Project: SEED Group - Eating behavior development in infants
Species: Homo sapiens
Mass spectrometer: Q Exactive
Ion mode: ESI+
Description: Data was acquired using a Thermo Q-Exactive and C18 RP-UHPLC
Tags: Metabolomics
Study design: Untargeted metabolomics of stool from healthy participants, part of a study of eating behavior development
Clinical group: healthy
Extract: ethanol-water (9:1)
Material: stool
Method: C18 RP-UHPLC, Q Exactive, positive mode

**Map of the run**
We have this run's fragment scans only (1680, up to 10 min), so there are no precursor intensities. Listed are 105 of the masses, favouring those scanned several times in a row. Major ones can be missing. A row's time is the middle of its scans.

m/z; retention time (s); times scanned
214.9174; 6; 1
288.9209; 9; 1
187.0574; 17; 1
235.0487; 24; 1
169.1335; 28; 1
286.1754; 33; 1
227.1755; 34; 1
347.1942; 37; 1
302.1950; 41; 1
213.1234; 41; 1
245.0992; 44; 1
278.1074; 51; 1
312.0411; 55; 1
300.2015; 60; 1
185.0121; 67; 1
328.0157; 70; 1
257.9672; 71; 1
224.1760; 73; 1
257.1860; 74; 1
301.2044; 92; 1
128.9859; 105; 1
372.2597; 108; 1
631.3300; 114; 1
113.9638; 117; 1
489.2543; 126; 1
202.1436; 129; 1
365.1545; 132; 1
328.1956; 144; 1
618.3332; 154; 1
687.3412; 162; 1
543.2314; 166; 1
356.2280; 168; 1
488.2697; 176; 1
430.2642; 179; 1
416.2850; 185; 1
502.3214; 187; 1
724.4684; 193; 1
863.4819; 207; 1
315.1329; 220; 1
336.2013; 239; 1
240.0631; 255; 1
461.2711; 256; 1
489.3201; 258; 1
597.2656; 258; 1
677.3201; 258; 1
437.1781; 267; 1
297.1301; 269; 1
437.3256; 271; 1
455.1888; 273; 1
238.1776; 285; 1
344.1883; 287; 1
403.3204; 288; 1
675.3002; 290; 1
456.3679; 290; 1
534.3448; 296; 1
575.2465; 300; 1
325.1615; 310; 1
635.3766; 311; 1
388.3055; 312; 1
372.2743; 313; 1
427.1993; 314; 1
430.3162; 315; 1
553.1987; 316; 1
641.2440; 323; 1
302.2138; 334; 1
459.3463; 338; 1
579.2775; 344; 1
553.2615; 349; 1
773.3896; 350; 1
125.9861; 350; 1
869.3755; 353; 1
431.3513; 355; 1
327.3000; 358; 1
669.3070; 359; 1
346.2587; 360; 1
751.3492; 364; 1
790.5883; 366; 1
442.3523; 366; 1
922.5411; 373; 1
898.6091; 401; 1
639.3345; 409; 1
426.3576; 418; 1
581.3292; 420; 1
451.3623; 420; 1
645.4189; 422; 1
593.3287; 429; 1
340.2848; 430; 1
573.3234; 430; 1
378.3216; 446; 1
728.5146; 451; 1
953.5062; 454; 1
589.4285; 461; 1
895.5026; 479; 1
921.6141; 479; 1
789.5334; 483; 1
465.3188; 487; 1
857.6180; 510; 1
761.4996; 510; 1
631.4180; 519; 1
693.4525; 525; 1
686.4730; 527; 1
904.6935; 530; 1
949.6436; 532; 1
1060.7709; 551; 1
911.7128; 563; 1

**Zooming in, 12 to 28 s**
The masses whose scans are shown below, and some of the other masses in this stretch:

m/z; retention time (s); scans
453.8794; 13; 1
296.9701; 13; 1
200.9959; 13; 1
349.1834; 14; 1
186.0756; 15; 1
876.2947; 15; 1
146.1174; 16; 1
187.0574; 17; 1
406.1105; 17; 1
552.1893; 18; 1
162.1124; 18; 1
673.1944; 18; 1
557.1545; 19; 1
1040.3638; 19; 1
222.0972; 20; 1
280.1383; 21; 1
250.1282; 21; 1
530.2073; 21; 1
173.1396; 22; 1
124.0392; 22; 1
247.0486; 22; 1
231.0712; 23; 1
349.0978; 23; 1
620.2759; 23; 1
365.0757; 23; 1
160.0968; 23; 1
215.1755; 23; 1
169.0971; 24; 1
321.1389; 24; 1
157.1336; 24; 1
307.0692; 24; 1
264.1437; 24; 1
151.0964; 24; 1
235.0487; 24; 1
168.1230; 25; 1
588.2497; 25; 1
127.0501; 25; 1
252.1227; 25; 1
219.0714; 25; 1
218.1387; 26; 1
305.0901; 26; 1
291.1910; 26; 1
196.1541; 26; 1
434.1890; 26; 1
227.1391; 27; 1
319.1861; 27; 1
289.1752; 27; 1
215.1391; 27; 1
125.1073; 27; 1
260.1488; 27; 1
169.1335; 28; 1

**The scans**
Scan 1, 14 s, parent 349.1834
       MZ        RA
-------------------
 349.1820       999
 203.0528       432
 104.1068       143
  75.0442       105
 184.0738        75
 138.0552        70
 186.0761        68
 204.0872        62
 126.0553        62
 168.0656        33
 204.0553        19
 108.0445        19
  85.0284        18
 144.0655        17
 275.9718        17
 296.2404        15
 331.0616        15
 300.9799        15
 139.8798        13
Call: C14H30O8, seen as [M+Na]+; assigned to heptaethylene glycol, OCCOCCOCCOCCOCCOCCOCCO. This ion alone may not settle the call.
Assigned peaks:
75.0442 = C3H7O2+
85.0284 = C4H5O2+
203.0528 = C6H12NaO6+
349.1820 = precursor

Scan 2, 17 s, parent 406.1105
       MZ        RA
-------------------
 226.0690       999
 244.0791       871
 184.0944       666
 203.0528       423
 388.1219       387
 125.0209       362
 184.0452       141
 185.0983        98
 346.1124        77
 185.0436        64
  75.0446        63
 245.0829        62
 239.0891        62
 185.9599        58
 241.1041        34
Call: Candidate ion formulas, none certain: C17H21NNaO9+, score 0.63. Top candidate: [M+Na]+ of C17H21NO9. If C17H21NNaO9+: peaks explained: 244.0791 C8H15NNaO6+, 239.0891 C10H16NaO5+, 226.0690 C8H13NNaO5+, 203.0528 C6H12NaO6+, 185.0436 C8H9O5+, 184.0944 C7H15NNaO3+, 184.0452 C4H10NO7+, 125.0209 C4H6NaO3+, 75.0446 C3H7O2+. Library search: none.

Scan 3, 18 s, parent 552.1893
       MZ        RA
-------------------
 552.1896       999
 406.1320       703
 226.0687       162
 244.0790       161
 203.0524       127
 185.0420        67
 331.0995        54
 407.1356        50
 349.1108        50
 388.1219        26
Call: Ion formula C20H35NNaO15+; adduct and structure open. Likely class: Organooxygen compounds.
Assigned peaks:
185.0420 = C6H10NaO5+
203.0524 = C6H12NaO6+
226.0687 = C8H13NNaO5+
244.0790 = C8H15NNaO6+
331.0995 = C12H20NaO9+
349.1108 = C12H22NaO10+
406.1320 = C14H25NNaO11+
552.1896 = precursor

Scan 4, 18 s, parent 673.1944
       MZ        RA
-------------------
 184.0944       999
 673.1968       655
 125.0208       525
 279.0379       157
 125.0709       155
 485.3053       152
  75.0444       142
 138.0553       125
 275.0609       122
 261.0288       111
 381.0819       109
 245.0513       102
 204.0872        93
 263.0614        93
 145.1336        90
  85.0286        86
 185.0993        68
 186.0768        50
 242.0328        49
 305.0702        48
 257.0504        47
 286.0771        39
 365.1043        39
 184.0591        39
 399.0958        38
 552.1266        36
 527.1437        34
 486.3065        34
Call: By mass alone: 145.1336 C7H17N2O+, 138.0553 C7H8NO2+, 125.0709 C6H9N2O+, 85.0286 C4H5O2+, 75.0444 C3H7O2+. No confident formula. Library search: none.

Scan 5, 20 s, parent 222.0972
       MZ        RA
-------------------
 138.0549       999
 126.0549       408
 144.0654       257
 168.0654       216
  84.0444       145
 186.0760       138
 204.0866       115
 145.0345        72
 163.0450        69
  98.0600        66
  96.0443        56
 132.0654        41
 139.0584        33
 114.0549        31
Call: C8H15NO6, seen as [M+H]+. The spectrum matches N-acetylglucosamine, C1(CO)OC(O)C(NC(C)=O)C(O)C1O (MSI level 2). The isomer N-Acetyl-D-Mannosamine (CC(O)=NC(C=O)C(O)C(O)C(O)CO) fits about as well. Belongs to Organic oxygen compounds > Organooxygen compounds.
Assigned peaks:
84.0444 = C4H6NO+
96.0443 = C5H6NO+
98.0600 = C5H8NO+
126.0549 = C6H8NO2+
138.0549 = C7H8NO2+
144.0654 = C6H10NO3+ (C2H6O3 lost)
168.0654 = C8H10NO3+ (3 H2O lost)
186.0760 = C8H12NO4+ (2 H2O lost)
204.0866 = C8H14NO5+ (H2O lost)

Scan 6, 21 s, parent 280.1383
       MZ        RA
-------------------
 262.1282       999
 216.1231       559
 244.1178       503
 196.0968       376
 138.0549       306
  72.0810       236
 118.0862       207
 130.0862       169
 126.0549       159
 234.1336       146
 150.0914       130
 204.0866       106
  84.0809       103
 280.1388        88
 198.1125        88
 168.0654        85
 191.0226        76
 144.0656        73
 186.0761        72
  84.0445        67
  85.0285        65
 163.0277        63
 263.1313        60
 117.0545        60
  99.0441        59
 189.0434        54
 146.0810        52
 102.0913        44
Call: Ion C11H22NO7+, likely [M+H]+ of C11H21NO7; structure open. Likely class: Carboxylic acids and derivatives.
Ranked candidates for C11H21NO7 [M+H]+:
N-(1-Deoxy-1-fructosyl)valine, CC(C)C(NCC1(O)OC(CO)C(O)C1O)C(=O)O: 0.15
CC(C)C(NCC(=O)C(O)C(O)C(O)CO)C(=O)O: 0.08
N-(1-deoxy-fructopyranos-1-yl)-valine betaine, CC(C)C(NCC1(O)OCC(O)C(O)C1O)C(=O)O: 0.07
something else: 0.70
Assigned peaks:
72.0810 = C4H10N+
84.0445 = C4H6NO+
84.0809 = C5H10N+
85.0285 = C4H5O2+
99.0441 = C5H7O2+
102.0913 = C5H12NO+
117.0545 = C5H9O3+
118.0862 = C5H12NO2+
126.0549 = C6H8NO2+
130.0862 = C6H12NO2+
138.0549 = C7H8NO2+
144.0656 = C6H10NO3+
146.0810 = C6H12NO3+
150.0914 = C9H12NO+
168.0654 = C8H10NO3+
186.0761 = C8H12NO4+
196.0968 = C10H14NO3+
198.1125 = C10H16NO3+
204.0866 = C8H14NO5+ (C3H8O2 lost)
216.1231 = C10H18NO4+ (CH2O2 + H2O lost)
234.1336 = C10H20NO5+ (CH2O2 lost)
244.1178 = C11H18NO5+ (2 H2O lost)
262.1282 = C11H20NO6+ (H2O lost)
280.1388 = precursor

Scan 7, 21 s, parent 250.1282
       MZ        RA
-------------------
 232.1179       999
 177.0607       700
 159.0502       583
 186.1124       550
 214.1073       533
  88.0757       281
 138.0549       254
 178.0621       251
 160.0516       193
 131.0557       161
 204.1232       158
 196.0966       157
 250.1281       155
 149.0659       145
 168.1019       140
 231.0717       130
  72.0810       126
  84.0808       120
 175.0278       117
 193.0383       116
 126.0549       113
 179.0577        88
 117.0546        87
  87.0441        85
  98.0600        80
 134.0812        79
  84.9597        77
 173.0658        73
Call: Ion formula C10H20NO6+; adduct and structure open.
Assigned peaks:
72.0810 = C4H10N+
84.0808 = C5H10N+
87.0441 = C4H7O2+
88.0757 = C4H10NO+
98.0600 = C5H8NO+
117.0546 = C5H9O3+
126.0549 = C6H8NO2+
134.0812 = C5H12NO3+
138.0549 = C7H8NO2+
168.1019 = C9H14NO2+
186.1124 = C9H16NO3+ (CH2O2 + H2O lost)
196.0966 = C10H14NO3+ (3 H2O lost)
204.1232 = C9H18NO4+ (CH2O2 lost)
214.1073 = C10H16NO4+ (2 H2O lost)
232.1179 = C10H18NO5+ (H2O lost)
250.1281 = precursor

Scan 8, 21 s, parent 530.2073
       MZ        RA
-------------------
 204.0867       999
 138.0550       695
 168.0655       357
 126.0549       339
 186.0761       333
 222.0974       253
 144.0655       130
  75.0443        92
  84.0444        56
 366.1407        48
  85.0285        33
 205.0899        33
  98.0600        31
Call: Ion C20H36NO15+, likely [M+H]+ of C20H35NO15; structure open. Likely class: Organooxygen compounds.
Ranked candidates for C20H35NO15 [M+H]+:
Glycan Le-X Trisaccharide, CC(=O)NC1C(O)OC(CO)C(OC2OC(CO)C(O)C(O)C2O)C1OC1OC(C)C(O)C(O)C1O: 0.10
globo-H, CC(=O)NC1C(O)OC(CO)C(O)C1OC1OC(CO)C(O)C(O)C1OC1OC(C)C(O)C(O)C1O: 0.07
Lewis X Trisaccharide, CC(=O)NC(C=O)C(OC1OC(C)C(O)C(O)C1O)C(OC1OC(CO)C(O)C(O)C1O)C(O)CO: 0.05
Glycan Le-A Trisaccharide, CC(=O)NC1C(O)OC(CO)C(OC2OC(C)C(O)C(O)C2O)C1OC1OC(CO)C(O)C(O)C1O: 0.04
CC(=O)NC(C=O)C(OC1OC(CO)C(O)C(O)C1O)C(OC1OC(C)C(O)C(O)C1O)C(O)CO: 0.03
something else: 0.71
Assigned peaks:
75.0443 = C3H7O2+
84.0444 = C4H6NO+
126.0549 = C6H8NO2+
138.0550 = C7H8NO2+
144.0655 = C6H10NO3+
168.0655 = C8H10NO3+
186.0761 = C8H12NO4+
204.0867 = C8H14NO5+
222.0974 = C8H16NO6+
366.1407 = C14H24NO10+

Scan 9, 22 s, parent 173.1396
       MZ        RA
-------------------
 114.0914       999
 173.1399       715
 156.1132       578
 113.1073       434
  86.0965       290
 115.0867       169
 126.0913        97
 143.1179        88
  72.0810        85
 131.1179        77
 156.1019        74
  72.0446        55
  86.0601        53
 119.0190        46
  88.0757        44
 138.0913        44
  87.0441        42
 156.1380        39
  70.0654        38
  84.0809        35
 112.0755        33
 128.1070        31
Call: Ion C7H17N4O+, likely [M+H]+ of C7H16N4O; structure open.
Ranked candidates for C7H16N4O [M+H]+:
Acetylagmatine, CC(=O)NCCCCNC(=N)N: 0.26
something else: 0.74
Assigned peaks:
72.0446 = C3H6NO+
72.0810 = C4H10N+
86.0601 = C4H8NO+ (C3H9N3 lost)
86.0965 = C5H12N+ (C2H5N3O lost)
88.0757 = C4H10NO+ (C3H7N3 lost)
113.1073 = C6H13N2+ (CH4N2O lost)
114.0914 = C6H12NO+ (CH5N3 lost)
115.0867 = C5H11N2O+ (C2H6N2 lost)
131.1179 = C6H15N2O+ (CH2N2 lost)
156.1132 = C7H14N3O+ (NH3 lost)
173.1399 = precursor

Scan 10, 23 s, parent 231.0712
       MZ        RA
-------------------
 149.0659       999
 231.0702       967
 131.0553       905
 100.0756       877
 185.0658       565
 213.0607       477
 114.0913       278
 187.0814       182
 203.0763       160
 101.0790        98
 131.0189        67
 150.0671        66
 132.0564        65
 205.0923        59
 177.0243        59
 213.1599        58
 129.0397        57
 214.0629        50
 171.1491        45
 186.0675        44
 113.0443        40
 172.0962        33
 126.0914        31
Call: Precursor loses H2O to 213.0607, CO to 203.0763, CO2 to 187.0814, CH2O2 to 185.0658. No confident formula. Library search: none.

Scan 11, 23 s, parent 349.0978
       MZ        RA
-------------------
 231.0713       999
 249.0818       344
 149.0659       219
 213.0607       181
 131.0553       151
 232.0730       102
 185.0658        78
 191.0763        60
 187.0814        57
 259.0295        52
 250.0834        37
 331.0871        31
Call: Candidate ion formulas, none certain: C13H22N2O5PS+, score 0.16. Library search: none.

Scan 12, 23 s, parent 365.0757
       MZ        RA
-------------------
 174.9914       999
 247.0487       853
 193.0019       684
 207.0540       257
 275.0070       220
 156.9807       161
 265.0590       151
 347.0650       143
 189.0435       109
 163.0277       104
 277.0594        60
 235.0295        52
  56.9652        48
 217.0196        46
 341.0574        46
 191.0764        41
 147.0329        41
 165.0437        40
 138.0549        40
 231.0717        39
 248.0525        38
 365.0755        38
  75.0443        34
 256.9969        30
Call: Reads as metal adduct ion.

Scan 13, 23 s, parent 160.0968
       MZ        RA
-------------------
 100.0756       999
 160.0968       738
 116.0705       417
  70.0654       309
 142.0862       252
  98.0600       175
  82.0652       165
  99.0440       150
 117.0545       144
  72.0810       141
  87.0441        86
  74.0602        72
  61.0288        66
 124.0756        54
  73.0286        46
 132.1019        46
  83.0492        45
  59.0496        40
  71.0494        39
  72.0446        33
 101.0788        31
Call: Ion formula C7H14NO3+; adduct and structure open.
Assigned peaks:
59.0496 = C3H7O+
61.0288 = C2H5O2+ (C5H9NO lost)
70.0654 = C4H8N+ (C3H6O3 lost)
72.0810 = C4H10N+ (C3H4O3 lost)
73.0286 = C3H5O2+ (C4H9NO lost)
74.0602 = C3H8NO+ (C4H6O2 lost)
82.0652 = C5H8N+ (C2H6O3 lost)
83.0492 = C5H7O+ (C2H7NO2 lost)
87.0441 = C4H7O2+ (C3H7NO lost)
98.0600 = C5H8NO+ (C2H6O2 lost)
99.0440 = C5H7O2+ (C2H7NO lost)
100.0756 = C5H10NO+ (C2H4O2 lost)
116.0705 = C5H10NO2+ (C2H4O lost)
117.0545 = C5H9O3+ (C2H5N lost)
124.0756 = C7H10NO+ (2 H2O lost)
132.1019 = C6H14NO2+ (CO lost)
142.0862 = C7H12NO2+ (H2O lost)
160.0968 = precursor

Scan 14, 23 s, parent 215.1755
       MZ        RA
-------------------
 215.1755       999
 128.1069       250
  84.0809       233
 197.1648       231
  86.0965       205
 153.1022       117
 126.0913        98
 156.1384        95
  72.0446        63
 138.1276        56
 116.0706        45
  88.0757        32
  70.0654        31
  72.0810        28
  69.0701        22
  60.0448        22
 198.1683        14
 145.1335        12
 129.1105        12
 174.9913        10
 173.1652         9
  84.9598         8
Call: Ion C11H23N2O2+, likely [M+H]+ of C11H22N2O2; structure open. Likely class: Carboxylic acids and derivatives.
Ranked candidates for C11H22N2O2 [M+H]+:
CCCC(=O)NCCCCCNC(C)=O (in silico): 0.09
CC(=O)NCCCCCNC(C)C(C)=O (in silico): 0.03
something else: 0.88
Assigned peaks:
60.0448 = C2H6NO+
69.0701 = C5H9+
70.0654 = C4H8N+
72.0446 = C3H6NO+
72.0810 = C4H10N+
84.0809 = C5H10N+
86.0965 = C5H12N+
88.0757 = C4H10NO+
116.0706 = C5H10NO2+ (C6H13N lost)
126.0913 = C7H12NO+ (C4H11NO lost)
128.1069 = C7H14NO+ (C4H9NO lost)
138.1276 = C9H16N+ (C2H7NO2 lost)
145.1335 = C7H17N2O+ (C4H6O lost)
153.1022 = C8H13N2O+
156.1384 = C9H18NO+ (C2H5NO lost)
197.1648 = C11H21N2O+ (H2O lost)
215.1755 = precursor

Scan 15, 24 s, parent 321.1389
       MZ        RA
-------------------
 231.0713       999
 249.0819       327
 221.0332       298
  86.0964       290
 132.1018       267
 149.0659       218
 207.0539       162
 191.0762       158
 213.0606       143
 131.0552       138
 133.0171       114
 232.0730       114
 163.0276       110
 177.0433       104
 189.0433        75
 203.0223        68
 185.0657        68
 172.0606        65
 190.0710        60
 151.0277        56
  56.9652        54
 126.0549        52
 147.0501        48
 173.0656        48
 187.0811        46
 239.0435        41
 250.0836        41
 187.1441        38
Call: By mass alone: 132.1018 C6H14NO2+, 126.0549 C6H8NO2+, 86.0964 C5H12N+. No confident formula. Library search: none.

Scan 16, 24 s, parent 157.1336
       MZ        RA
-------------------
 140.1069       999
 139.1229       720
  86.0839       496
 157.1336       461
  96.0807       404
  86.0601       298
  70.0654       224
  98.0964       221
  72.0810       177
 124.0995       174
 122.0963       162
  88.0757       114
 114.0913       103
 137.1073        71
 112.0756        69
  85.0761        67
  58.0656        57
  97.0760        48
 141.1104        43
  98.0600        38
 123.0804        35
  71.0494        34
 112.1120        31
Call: Ion formula C8H17N2O+; adduct and structure open.
Assigned peaks:
58.0656 = C3H8N+ (C5H9NO lost)
70.0654 = C4H8N+ (C4H9NO lost)
72.0810 = C4H10N+ (C4H7NO lost)
85.0761 = C4H9N2+ (C4H8O lost)
86.0601 = C4H8NO+ (C4H9N lost)
88.0757 = C4H10NO+ (C4H7N lost)
96.0807 = C6H10N+ (C2H7NO lost)
97.0760 = C5H9N2+ (C3H8O lost)
98.0964 = C6H12N+ (C2H5NO lost)
112.0756 = C6H10NO+ (C2H7N lost)
114.0913 = C6H12NO+ (C2H5N lost)
122.0963 = C8H12N+ (H2O + NH3 lost)
139.1229 = C8H15N2+ (H2O lost)
140.1069 = C8H14NO+ (NH3 lost)
157.1336 = precursor

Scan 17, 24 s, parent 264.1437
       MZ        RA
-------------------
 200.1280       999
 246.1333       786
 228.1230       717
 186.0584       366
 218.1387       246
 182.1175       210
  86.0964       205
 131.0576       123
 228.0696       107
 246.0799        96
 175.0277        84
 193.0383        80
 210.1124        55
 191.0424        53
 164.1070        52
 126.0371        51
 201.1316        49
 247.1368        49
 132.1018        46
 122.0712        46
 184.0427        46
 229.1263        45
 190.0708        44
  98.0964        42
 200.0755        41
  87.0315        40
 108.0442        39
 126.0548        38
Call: Ion C11H22NO6+, likely [M+H]+ of C11H21NO6; structure open. Likely class: Carboxylic acids and derivatives.
Ranked candidates for C11H21NO6 [M+H]+:
CC(C)CC(NCC(=O)C(O)C(O)CO)C(=O)O: 0.19
CC(C)CC(NCC1(O)OCC(O)C1O)C(=O)O (in silico): 0.06
something else: 0.75
Assigned peaks:
86.0964 = C5H12N+
98.0964 = C6H12N+
132.1018 = C6H14NO2+
164.1070 = C10H14NO+
182.1175 = C10H16NO2+
190.0708 = C7H12NO5+ (C4H10O lost)
200.1280 = C10H18NO3+ (CH2O2 + H2O lost)
210.1124 = C11H16NO3+ (3 H2O lost)
218.1387 = C10H20NO4+ (CH2O2 lost)
228.1230 = C11H18NO4+ (2 H2O lost)
246.1333 = C11H20NO5+ (H2O lost)

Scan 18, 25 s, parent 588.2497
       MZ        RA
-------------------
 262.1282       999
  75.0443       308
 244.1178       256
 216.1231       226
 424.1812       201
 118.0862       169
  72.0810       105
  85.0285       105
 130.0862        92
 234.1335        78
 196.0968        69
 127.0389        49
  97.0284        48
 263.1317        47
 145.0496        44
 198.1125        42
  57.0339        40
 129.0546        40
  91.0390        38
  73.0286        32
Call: Ion formula C23H42NO16+; adduct and structure open.
Assigned peaks:
57.0339 = C3H5O+
72.0810 = C4H10N+
75.0443 = C3H7O2+
85.0285 = C4H5O2+
97.0284 = C5H5O2+
118.0862 = C5H12NO2+
127.0389 = C6H7O3+
129.0546 = C6H9O3+
130.0862 = C6H12NO2+
145.0496 = C6H9O4+
196.0968 = C10H14NO3+
198.1125 = C10H16NO3+
216.1231 = C10H18NO4+
234.1335 = C10H20NO5+
244.1178 = C11H18NO5+
262.1282 = C11H20NO6+
424.1812 = C17H30NO11+

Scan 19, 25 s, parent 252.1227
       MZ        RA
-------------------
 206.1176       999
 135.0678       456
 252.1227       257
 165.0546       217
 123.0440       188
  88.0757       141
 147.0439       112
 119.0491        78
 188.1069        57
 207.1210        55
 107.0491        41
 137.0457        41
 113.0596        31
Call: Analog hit: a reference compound | CC(CO)NC(Cc1ccc(O)cc1)C(=O)O | [M+H]+ | delta +12.0000 | +C. That gives C13H17NO4 ([M+H]+). The formula is firmer than the structure.
Assigned peaks:
88.0757 = C4H10NO+
119.0491 = C8H7O+
123.0440 = C7H7O2+
135.0678 = C8H9NO+•
147.0439 = C9H7O2+
165.0546 = C9H9O3+ (C4H9NO lost)
188.1069 = C12H14NO+ (CH2O2 + H2O lost)
206.1176 = C12H16NO2+ (CH2O2 lost)
252.1227 = precursor

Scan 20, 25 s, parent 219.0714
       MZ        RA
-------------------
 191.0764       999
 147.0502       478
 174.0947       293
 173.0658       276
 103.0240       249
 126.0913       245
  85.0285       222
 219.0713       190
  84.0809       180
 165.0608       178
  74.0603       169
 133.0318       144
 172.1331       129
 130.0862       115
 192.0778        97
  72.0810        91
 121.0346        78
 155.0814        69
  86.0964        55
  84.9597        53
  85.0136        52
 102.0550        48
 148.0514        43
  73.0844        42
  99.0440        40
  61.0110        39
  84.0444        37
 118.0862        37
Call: Precursor loses CO to 191.0764, CH2O2 to 173.0658. No confident formula. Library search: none.

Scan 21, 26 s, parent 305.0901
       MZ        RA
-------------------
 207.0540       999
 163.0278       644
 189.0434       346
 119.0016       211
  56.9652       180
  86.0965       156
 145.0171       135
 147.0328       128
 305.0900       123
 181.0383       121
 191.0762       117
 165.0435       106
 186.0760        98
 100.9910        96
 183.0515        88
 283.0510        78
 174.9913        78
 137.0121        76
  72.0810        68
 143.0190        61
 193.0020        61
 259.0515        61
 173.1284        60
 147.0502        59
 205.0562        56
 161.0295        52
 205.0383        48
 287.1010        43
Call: By mass alone: 86.0965 C5H12N+, 72.0810 C4H10N+. No confident formula. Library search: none.

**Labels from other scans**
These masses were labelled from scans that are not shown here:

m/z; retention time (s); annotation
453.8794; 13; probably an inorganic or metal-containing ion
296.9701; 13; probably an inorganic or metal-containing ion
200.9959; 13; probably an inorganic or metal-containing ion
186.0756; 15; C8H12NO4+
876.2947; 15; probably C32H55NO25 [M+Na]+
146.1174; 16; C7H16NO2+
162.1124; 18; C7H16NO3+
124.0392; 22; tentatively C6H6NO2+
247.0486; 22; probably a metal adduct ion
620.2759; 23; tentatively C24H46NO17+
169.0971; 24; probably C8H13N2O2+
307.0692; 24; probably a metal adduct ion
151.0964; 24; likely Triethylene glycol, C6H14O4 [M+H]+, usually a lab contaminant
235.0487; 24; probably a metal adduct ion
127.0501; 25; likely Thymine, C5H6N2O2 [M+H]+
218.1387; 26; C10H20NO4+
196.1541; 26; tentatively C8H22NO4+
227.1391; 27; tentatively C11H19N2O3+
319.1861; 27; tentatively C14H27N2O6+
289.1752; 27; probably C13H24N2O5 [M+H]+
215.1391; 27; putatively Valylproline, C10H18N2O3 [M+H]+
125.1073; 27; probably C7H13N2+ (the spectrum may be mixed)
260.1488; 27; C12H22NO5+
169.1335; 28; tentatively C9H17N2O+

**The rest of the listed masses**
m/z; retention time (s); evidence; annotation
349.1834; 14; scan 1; likely heptaethylene glycol, C14H30O8 [M+Na]+, usually a lab contaminant
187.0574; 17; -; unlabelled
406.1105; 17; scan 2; unlabelled
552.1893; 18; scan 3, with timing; probably [M+Na]+ of the molecule that gives 530.2073 (C20H35NO15)
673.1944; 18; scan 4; unlabelled
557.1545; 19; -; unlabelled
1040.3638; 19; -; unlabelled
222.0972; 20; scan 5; putatively N-acetylglucosamine or an isomer, C8H15NO6 [M+H]+
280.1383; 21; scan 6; probably C11H21NO7 [M+H]+
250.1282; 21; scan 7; C10H20NO6+
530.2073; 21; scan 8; probably C20H35NO15 [M+H]+
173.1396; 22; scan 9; probably C7H16N4O [M+H]+
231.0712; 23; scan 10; unlabelled
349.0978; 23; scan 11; unlabelled
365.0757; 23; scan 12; probably a metal adduct ion
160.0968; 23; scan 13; C7H14NO3+
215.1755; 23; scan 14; probably C11H22N2O2 [M+H]+
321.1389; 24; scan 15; unlabelled
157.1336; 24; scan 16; C8H17N2O+
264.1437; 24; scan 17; probably C11H21NO6 [M+H]+
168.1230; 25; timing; probably [M+NH4]+ of the molecule that gives 151.0964 (likely Triethylene glycol), usually a lab contaminant
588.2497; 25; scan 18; C23H42NO16+
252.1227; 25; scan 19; probably C13H17NO4 [M+H]+
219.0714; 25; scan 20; unlabelled
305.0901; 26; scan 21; unlabelled
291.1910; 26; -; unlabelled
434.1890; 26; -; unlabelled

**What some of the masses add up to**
- At 21 s, 2 masses probably come from one molecule, C20H35NO15: 530.2073 [M+H]+ and 552.1893 [M+Na]+.
- At 24 s, 2 masses probably come from one molecule, likely Triethylene glycol (C6H14O4), usually a lab contaminant: 151.0964 [M+H]+ and 168.1230 [M+NH4]+.